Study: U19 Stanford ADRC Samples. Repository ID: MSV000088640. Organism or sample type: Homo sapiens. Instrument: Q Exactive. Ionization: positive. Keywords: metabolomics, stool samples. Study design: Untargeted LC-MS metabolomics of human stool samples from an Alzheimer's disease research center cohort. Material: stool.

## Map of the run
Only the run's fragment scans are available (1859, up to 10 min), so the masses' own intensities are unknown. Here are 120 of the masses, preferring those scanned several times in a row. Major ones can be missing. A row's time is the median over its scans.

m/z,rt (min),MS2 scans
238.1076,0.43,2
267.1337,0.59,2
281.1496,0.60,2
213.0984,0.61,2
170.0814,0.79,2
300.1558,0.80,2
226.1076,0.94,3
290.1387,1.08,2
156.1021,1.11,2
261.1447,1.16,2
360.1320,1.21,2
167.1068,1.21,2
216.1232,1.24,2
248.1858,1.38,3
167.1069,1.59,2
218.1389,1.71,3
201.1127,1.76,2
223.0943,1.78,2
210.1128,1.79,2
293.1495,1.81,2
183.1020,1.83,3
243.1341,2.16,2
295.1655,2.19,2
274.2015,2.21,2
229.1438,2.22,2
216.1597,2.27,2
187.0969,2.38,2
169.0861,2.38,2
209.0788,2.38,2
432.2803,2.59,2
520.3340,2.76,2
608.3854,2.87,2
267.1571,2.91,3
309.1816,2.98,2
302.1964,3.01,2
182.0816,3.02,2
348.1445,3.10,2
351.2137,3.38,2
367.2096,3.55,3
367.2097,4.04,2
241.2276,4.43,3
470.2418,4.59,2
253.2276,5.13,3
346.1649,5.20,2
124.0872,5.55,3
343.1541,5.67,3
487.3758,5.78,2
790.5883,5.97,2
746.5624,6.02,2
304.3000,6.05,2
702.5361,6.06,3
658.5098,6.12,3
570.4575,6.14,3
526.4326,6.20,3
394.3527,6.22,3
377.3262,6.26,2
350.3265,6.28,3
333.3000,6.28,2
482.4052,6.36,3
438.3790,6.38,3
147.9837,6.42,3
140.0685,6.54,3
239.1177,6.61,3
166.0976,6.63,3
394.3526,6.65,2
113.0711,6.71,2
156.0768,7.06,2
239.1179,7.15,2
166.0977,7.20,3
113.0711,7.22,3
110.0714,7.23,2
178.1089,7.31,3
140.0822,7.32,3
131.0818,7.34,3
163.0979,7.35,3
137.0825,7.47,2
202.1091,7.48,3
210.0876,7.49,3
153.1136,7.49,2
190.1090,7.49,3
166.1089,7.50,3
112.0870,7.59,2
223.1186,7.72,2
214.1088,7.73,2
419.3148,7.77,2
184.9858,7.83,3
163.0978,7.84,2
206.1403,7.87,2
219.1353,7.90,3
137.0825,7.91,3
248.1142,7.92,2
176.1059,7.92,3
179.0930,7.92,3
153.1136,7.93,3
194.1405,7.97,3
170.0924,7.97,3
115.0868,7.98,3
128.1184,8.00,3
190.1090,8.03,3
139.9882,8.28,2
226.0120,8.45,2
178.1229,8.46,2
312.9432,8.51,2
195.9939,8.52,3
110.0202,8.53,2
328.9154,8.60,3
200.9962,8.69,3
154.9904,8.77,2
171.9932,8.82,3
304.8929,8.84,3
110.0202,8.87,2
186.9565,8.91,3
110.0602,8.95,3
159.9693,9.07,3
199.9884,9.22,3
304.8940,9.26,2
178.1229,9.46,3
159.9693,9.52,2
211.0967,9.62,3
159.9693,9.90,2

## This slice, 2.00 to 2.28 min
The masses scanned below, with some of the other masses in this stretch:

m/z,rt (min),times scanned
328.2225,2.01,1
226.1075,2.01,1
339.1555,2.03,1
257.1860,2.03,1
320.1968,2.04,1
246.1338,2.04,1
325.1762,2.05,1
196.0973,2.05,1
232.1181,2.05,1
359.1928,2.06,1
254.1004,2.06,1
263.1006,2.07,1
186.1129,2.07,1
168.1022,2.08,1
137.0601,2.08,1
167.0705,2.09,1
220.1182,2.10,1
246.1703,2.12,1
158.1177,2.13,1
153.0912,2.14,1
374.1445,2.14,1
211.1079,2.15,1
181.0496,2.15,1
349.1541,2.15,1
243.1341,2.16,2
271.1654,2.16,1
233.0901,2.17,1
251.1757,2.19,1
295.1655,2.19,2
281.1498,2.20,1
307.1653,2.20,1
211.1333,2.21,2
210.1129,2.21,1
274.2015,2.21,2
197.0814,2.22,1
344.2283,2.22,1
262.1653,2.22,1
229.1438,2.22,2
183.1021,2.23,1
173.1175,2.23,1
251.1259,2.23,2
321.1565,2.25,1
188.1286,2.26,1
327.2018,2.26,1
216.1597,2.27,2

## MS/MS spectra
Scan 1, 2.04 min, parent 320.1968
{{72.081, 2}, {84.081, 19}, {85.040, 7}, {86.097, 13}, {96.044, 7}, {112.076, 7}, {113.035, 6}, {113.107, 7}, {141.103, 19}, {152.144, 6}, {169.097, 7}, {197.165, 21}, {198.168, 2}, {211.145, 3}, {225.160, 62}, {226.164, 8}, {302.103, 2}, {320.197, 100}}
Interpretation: Fragments: 225.160 C12H21N2O2+, 197.165 C11H21N2O+. The ion is C17H26N3O3+.

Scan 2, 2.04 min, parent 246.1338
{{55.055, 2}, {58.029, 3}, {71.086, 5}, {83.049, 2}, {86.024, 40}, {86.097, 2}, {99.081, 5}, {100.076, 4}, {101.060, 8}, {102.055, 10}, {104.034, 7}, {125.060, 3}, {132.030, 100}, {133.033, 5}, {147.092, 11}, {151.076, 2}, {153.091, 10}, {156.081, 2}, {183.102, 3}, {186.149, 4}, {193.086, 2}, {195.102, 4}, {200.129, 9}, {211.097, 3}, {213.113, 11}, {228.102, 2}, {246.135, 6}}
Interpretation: Fragments: 153.091 C9H13O2+, 132.030 C4H6NO4+, 86.024 C3H4NO2+. Ion C11H20NO5+, likely [M+H]+ of C11H19NO5; structure open. Likely class: Carboxylic acids and derivatives.
Ranked candidates for C11H19NO5 [M+H]+: CCCCCC(=O)CC(NCC(=O)O)C(=O)O (in silico), p=0.21; none of these, p=0.79

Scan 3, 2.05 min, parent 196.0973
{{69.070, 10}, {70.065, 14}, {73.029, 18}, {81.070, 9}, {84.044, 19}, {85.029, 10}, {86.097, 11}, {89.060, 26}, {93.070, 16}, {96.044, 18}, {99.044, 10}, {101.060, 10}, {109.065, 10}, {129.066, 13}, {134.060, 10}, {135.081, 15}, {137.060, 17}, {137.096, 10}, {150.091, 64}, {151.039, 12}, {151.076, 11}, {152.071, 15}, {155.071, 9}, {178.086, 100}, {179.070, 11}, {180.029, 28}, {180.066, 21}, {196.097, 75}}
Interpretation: The ion is C10H14NO3+.

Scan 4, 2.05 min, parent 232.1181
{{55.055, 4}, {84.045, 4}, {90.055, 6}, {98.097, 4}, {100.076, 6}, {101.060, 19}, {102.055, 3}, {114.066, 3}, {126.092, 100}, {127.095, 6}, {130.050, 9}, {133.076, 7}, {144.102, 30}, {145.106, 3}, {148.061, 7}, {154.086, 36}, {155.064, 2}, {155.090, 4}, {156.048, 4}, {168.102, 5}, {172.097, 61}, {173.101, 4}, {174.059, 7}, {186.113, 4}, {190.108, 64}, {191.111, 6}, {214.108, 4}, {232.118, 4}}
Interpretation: Assigned ions: 190.108 C8H16NO4+, 172.097 C8H14NO3+, 126.092 C7H12NO+. Ion C10H18NO5+, likely [M+H]+ of C10H17NO5; structure open. Likely class: Carboxylic acids and derivatives.

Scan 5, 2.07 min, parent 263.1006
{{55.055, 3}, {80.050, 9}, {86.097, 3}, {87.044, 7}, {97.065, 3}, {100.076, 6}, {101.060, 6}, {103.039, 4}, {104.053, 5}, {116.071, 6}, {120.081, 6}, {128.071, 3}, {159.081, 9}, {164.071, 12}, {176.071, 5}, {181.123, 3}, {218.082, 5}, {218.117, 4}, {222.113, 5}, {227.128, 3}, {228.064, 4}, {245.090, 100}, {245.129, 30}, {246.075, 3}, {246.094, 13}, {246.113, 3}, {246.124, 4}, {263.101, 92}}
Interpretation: The ion is C11H16N2NaO4+. This ion alone may not settle the call.

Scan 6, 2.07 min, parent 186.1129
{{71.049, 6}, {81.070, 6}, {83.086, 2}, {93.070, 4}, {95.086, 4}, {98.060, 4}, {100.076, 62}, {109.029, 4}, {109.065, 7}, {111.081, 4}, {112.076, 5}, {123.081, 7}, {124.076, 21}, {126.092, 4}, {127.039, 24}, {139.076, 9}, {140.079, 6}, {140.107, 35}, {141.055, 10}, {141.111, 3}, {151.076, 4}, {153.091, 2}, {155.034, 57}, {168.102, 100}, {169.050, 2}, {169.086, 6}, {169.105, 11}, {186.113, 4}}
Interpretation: The ion is C9H16NO3+.

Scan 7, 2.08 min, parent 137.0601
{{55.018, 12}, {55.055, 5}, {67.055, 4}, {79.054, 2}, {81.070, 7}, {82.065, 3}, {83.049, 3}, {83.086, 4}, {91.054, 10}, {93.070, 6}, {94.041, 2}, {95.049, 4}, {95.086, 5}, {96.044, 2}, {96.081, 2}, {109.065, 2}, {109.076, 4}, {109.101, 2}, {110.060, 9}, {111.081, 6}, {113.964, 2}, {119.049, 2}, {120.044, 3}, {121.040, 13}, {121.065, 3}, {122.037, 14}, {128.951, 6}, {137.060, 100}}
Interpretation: Assigned product ions: 91.054 C7H7+, 81.070 C6H9+, 55.018 C3H3O+. The ion is C8H9O2+.

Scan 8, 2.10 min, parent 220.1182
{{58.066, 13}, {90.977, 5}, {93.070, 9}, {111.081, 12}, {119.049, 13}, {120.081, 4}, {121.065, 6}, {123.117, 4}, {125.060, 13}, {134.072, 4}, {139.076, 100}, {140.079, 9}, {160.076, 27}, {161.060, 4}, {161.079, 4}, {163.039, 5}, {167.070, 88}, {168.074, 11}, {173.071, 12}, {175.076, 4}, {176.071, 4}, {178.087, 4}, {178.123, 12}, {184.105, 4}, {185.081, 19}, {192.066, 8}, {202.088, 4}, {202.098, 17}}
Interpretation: Assigned product ions: 167.070 C9H11O3+, 139.076 C8H11O2+. Ion C9H18NO5+, likely [M+NH4]+ of C9H14O5; structure open.

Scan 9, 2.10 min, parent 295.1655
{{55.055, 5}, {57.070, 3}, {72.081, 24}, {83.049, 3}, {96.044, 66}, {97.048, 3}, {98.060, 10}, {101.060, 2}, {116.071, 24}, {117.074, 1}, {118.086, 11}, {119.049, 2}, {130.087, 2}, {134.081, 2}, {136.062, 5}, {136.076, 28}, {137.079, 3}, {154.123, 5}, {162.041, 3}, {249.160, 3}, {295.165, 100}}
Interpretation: Fragment formulas: 136.076 C8H10NO+, 118.086 C5H12NO2+, 116.071 C5H10NO2+, 98.060 C5H8NO+, 96.044 C5H6NO+, 72.081 C4H10N+. The ion is C15H23N2O4+. Likely class: Carboxylic acids and derivatives.

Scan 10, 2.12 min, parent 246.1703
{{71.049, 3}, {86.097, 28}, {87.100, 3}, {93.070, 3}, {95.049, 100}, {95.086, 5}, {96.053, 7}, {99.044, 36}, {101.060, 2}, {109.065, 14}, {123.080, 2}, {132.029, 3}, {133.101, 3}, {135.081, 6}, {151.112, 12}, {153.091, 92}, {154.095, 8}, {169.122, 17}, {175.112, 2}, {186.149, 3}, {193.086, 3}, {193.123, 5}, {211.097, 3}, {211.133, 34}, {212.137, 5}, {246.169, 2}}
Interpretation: Assigned product ions: 211.133 C12H19O3+, 169.122 C10H17O2+, 153.091 C9H13O2+, 109.065 C7H9O+, 99.044 C5H7O2+, 95.049 C6H7O+. The ion is C12H24NO4+.

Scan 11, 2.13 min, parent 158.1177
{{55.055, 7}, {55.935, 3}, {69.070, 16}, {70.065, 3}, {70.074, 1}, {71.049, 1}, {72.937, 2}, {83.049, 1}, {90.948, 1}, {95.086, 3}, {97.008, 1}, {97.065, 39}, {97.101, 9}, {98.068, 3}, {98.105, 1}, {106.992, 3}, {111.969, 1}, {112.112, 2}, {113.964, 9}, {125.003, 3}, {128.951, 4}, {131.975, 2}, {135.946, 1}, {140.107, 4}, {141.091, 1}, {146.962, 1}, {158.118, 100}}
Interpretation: Assigned product ions: 97.065 C6H9O+, 69.070 C5H9+. The ion is C8H16NO2+.

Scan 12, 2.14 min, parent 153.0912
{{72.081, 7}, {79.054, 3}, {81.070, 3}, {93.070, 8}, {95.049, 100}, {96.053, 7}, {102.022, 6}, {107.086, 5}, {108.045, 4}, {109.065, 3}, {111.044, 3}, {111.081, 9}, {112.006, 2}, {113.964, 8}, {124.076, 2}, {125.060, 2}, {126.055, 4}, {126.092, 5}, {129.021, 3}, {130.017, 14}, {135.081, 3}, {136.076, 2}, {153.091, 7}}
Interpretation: Fragment formulas: 111.081 C7H11O+, 107.086 C8H11+, 95.049 C6H7O+, 93.070 C7H9+. Ion C9H13O2+, likely [M+H]+ of C9H12O2; structure open.

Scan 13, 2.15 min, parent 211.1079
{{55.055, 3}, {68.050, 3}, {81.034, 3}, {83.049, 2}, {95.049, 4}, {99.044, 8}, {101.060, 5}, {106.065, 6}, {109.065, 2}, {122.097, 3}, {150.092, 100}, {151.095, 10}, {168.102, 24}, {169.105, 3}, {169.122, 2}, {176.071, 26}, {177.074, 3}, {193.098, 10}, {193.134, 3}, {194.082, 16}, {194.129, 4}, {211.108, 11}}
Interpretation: Fragments: 194.082 C10H12NO3+, 193.098 C10H13N2O2+, 176.071 C10H10NO2+, 168.102 C9H14NO2+, 150.092 C9H12NO+, 99.044 C5H7O2+. The ion is C10H15N2O3+.

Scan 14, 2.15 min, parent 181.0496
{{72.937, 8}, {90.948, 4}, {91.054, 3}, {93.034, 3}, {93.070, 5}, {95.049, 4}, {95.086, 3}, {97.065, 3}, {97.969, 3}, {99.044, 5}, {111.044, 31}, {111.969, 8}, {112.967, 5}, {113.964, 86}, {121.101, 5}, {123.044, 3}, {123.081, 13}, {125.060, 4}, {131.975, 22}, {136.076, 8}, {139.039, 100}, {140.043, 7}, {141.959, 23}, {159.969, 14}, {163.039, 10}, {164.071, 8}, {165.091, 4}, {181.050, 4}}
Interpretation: Mass differences fit H2O to 163.039, C2H2O to 139.039. Assigned ions: 139.039 C7H7O3+, 111.044 C6H7O2+. Ion C9H9O4+, likely [M+H]+ of C9H8O4; structure open. Some main peaks are unassigned, so the spectrum may be mixed.

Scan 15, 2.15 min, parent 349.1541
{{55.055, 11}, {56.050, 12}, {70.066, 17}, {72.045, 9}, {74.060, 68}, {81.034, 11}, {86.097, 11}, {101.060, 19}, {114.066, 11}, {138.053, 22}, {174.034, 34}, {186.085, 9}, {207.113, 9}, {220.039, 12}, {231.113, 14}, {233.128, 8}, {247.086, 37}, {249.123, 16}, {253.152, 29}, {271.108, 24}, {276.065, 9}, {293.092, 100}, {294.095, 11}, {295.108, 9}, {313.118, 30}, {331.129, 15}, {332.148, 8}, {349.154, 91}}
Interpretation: Mass differences fit C4H8 to 293.092, C6H6 to 271.108. Assigned product ions: 293.092 C9H17N4O5S+, 74.060 C3H8NO+. Likely CC(C)(C)NCC(O)COc1nsnc1N(CCO)CC(=O)O (C13H24N4O5S, [M+H]+).
Ranked candidates for C13H24N4O5S [M+H]+: CC(C)(C)NCC(O)COc1nsnc1N(CCO)CC(=O)O, p=0.72; none of these, p=0.28

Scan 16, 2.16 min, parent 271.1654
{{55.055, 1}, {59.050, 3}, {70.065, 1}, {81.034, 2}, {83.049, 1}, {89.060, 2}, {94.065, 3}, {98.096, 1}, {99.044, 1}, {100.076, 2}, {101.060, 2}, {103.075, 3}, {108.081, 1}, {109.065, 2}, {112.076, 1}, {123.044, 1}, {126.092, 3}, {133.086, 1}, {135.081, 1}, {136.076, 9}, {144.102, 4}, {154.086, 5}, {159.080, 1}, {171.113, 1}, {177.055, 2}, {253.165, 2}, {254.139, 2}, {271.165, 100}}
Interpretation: Peaks explained: 154.086 C8H12NO2+, 144.102 C7H14NO2+, 136.076 C8H10NO+, 126.092 C7H12NO+, 103.075 C5H11O2+, 59.050 C3H7O+. Best ion formula, uncertain: C13H23N2O4+.

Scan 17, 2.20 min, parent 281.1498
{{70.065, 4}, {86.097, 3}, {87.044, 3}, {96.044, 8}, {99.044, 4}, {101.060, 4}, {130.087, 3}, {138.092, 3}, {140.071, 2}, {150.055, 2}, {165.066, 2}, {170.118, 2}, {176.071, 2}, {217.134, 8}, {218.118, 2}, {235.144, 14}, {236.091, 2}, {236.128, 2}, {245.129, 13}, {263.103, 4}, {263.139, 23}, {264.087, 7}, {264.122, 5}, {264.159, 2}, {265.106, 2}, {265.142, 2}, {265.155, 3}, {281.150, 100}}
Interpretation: Fragment formulas: 263.139 C14H19N2O3+, 245.129 C14H17N2O2+, 235.144 C13H19N2O2+. Ion C14H21N2O4+, likely [M+H]+ of C14H20N2O4; structure open.

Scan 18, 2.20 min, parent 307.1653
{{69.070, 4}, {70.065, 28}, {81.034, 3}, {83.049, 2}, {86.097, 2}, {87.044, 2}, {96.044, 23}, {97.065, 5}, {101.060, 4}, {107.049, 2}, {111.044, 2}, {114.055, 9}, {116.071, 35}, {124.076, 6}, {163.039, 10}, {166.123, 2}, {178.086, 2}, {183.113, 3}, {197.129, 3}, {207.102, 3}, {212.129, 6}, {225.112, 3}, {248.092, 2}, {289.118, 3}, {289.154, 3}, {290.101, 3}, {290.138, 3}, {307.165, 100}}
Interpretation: Fragments: 116.071 C5H10NO2+, 70.065 C4H8N+. The ion is C16H23N2O4+. Likely class: Carboxylic acids and derivatives.

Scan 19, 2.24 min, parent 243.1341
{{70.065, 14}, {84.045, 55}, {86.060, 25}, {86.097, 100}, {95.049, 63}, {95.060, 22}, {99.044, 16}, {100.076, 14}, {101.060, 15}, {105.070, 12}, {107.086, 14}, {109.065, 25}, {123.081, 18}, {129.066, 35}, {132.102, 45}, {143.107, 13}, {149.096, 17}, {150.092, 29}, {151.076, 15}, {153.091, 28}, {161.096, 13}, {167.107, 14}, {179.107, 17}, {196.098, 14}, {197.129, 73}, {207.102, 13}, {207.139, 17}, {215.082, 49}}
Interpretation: Assigned ions: 197.129 C10H17N2O2+, 86.097 C5H12N+. Ion C11H19N2O4+, likely [M+H]+ of C11H18N2O4; structure open.
Ranked candidates for C11H18N2O4 [M+H]+: PyroglutamylIsoleucine, CCC(C)C(NC(=O)C1CCC(=O)N1)C(=O)O, p=0.04; Pyroglutamylleucine, CC(C)CC(NC(=O)C1CCC(=O)N1)C(=O)O, p=0.03; 3-(5-butan-2-yl-3,6-dioxopiperazin-2-yl)propanoic acid, CCC(C)C1NC(=O)C(CCC(=O)O)NC1=O, p=0.03; none of these, p=0.90

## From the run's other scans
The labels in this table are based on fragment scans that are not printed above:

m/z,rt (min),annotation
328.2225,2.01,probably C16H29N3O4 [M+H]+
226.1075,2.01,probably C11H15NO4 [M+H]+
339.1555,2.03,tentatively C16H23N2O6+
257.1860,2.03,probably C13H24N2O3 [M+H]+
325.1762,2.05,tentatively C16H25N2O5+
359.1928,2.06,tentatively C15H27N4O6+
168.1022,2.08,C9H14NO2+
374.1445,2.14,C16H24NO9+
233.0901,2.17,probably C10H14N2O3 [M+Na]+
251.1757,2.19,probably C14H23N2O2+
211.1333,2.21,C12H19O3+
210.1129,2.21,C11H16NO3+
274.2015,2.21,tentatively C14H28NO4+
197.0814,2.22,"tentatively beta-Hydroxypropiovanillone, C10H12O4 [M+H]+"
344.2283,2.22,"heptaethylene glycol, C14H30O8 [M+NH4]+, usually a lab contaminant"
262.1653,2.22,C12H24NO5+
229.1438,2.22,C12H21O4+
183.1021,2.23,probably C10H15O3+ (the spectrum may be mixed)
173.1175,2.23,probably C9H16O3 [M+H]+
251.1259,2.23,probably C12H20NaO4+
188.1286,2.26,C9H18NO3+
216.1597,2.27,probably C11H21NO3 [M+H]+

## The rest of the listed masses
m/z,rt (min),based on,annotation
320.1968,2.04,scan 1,C17H26N3O3+
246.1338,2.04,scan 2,probably C11H19NO5 [M+H]+
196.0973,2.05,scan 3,C10H14NO3+
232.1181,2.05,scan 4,probably C10H17NO5 [M+H]+
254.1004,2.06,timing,probably [M+Na]+ of the molecule that gives 232.1181 (C10H17NO5)
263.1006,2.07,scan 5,probably C11H16N2NaO4+
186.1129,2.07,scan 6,C9H16NO3+
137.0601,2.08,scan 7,C8H9O2+
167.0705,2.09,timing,probably [M+H-2H2O]+ of the molecule that gives 220.1182 (C9H14O5)
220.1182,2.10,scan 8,probably C9H14O5 [M+NH4]+
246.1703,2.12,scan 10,C12H24NO4+
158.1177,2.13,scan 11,C8H16NO2+
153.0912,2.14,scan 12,probably C9H12O2 [M+H]+
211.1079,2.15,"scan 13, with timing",probably [M+H]+ of the molecule that gives 233.0901 (C10H14N2O3)
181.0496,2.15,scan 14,probably C9H8O4 [M+H]+ (the spectrum may be mixed)
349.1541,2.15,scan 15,"likely CC(C)(C)NCC(O)COc1nsnc1N(CCO)CC(=O)O, C13H24N4O5S [M+H]+"
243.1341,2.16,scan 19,probably C11H18N2O4 [M+H]+
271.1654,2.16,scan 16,tentatively C13H23N2O4+
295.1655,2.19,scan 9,C15H23N2O4+
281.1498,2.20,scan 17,probably C14H20N2O4 [M+H]+
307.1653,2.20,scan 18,C16H23N2O4+
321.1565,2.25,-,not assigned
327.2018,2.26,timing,"probably [M+H]+ of the molecule that gives 344.2283 (heptaethylene glycol), usually a lab contaminant"

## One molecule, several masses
- At 2.05 min, 2 masses probably come from one molecule, C10H17NO5: 232.1181 [M+H]+ and 254.1004 [M+Na]+.
- At 2.10 min, 2 masses probably come from one molecule, C9H14O5: 220.1182 [M+NH4]+ and 167.0705 [M+H-2H2O]+.
- At 2.17 min, 2 masses probably come from one molecule, C10H14N2O3: 233.0901 [M+Na]+ and 211.1079 [M+H]+.
- At 2.22 min, 2 masses probably come from one molecule, heptaethylene glycol (C14H30O8), usually a lab contaminant: 344.2283 [M+NH4]+ and 327.2018 [M+H]+.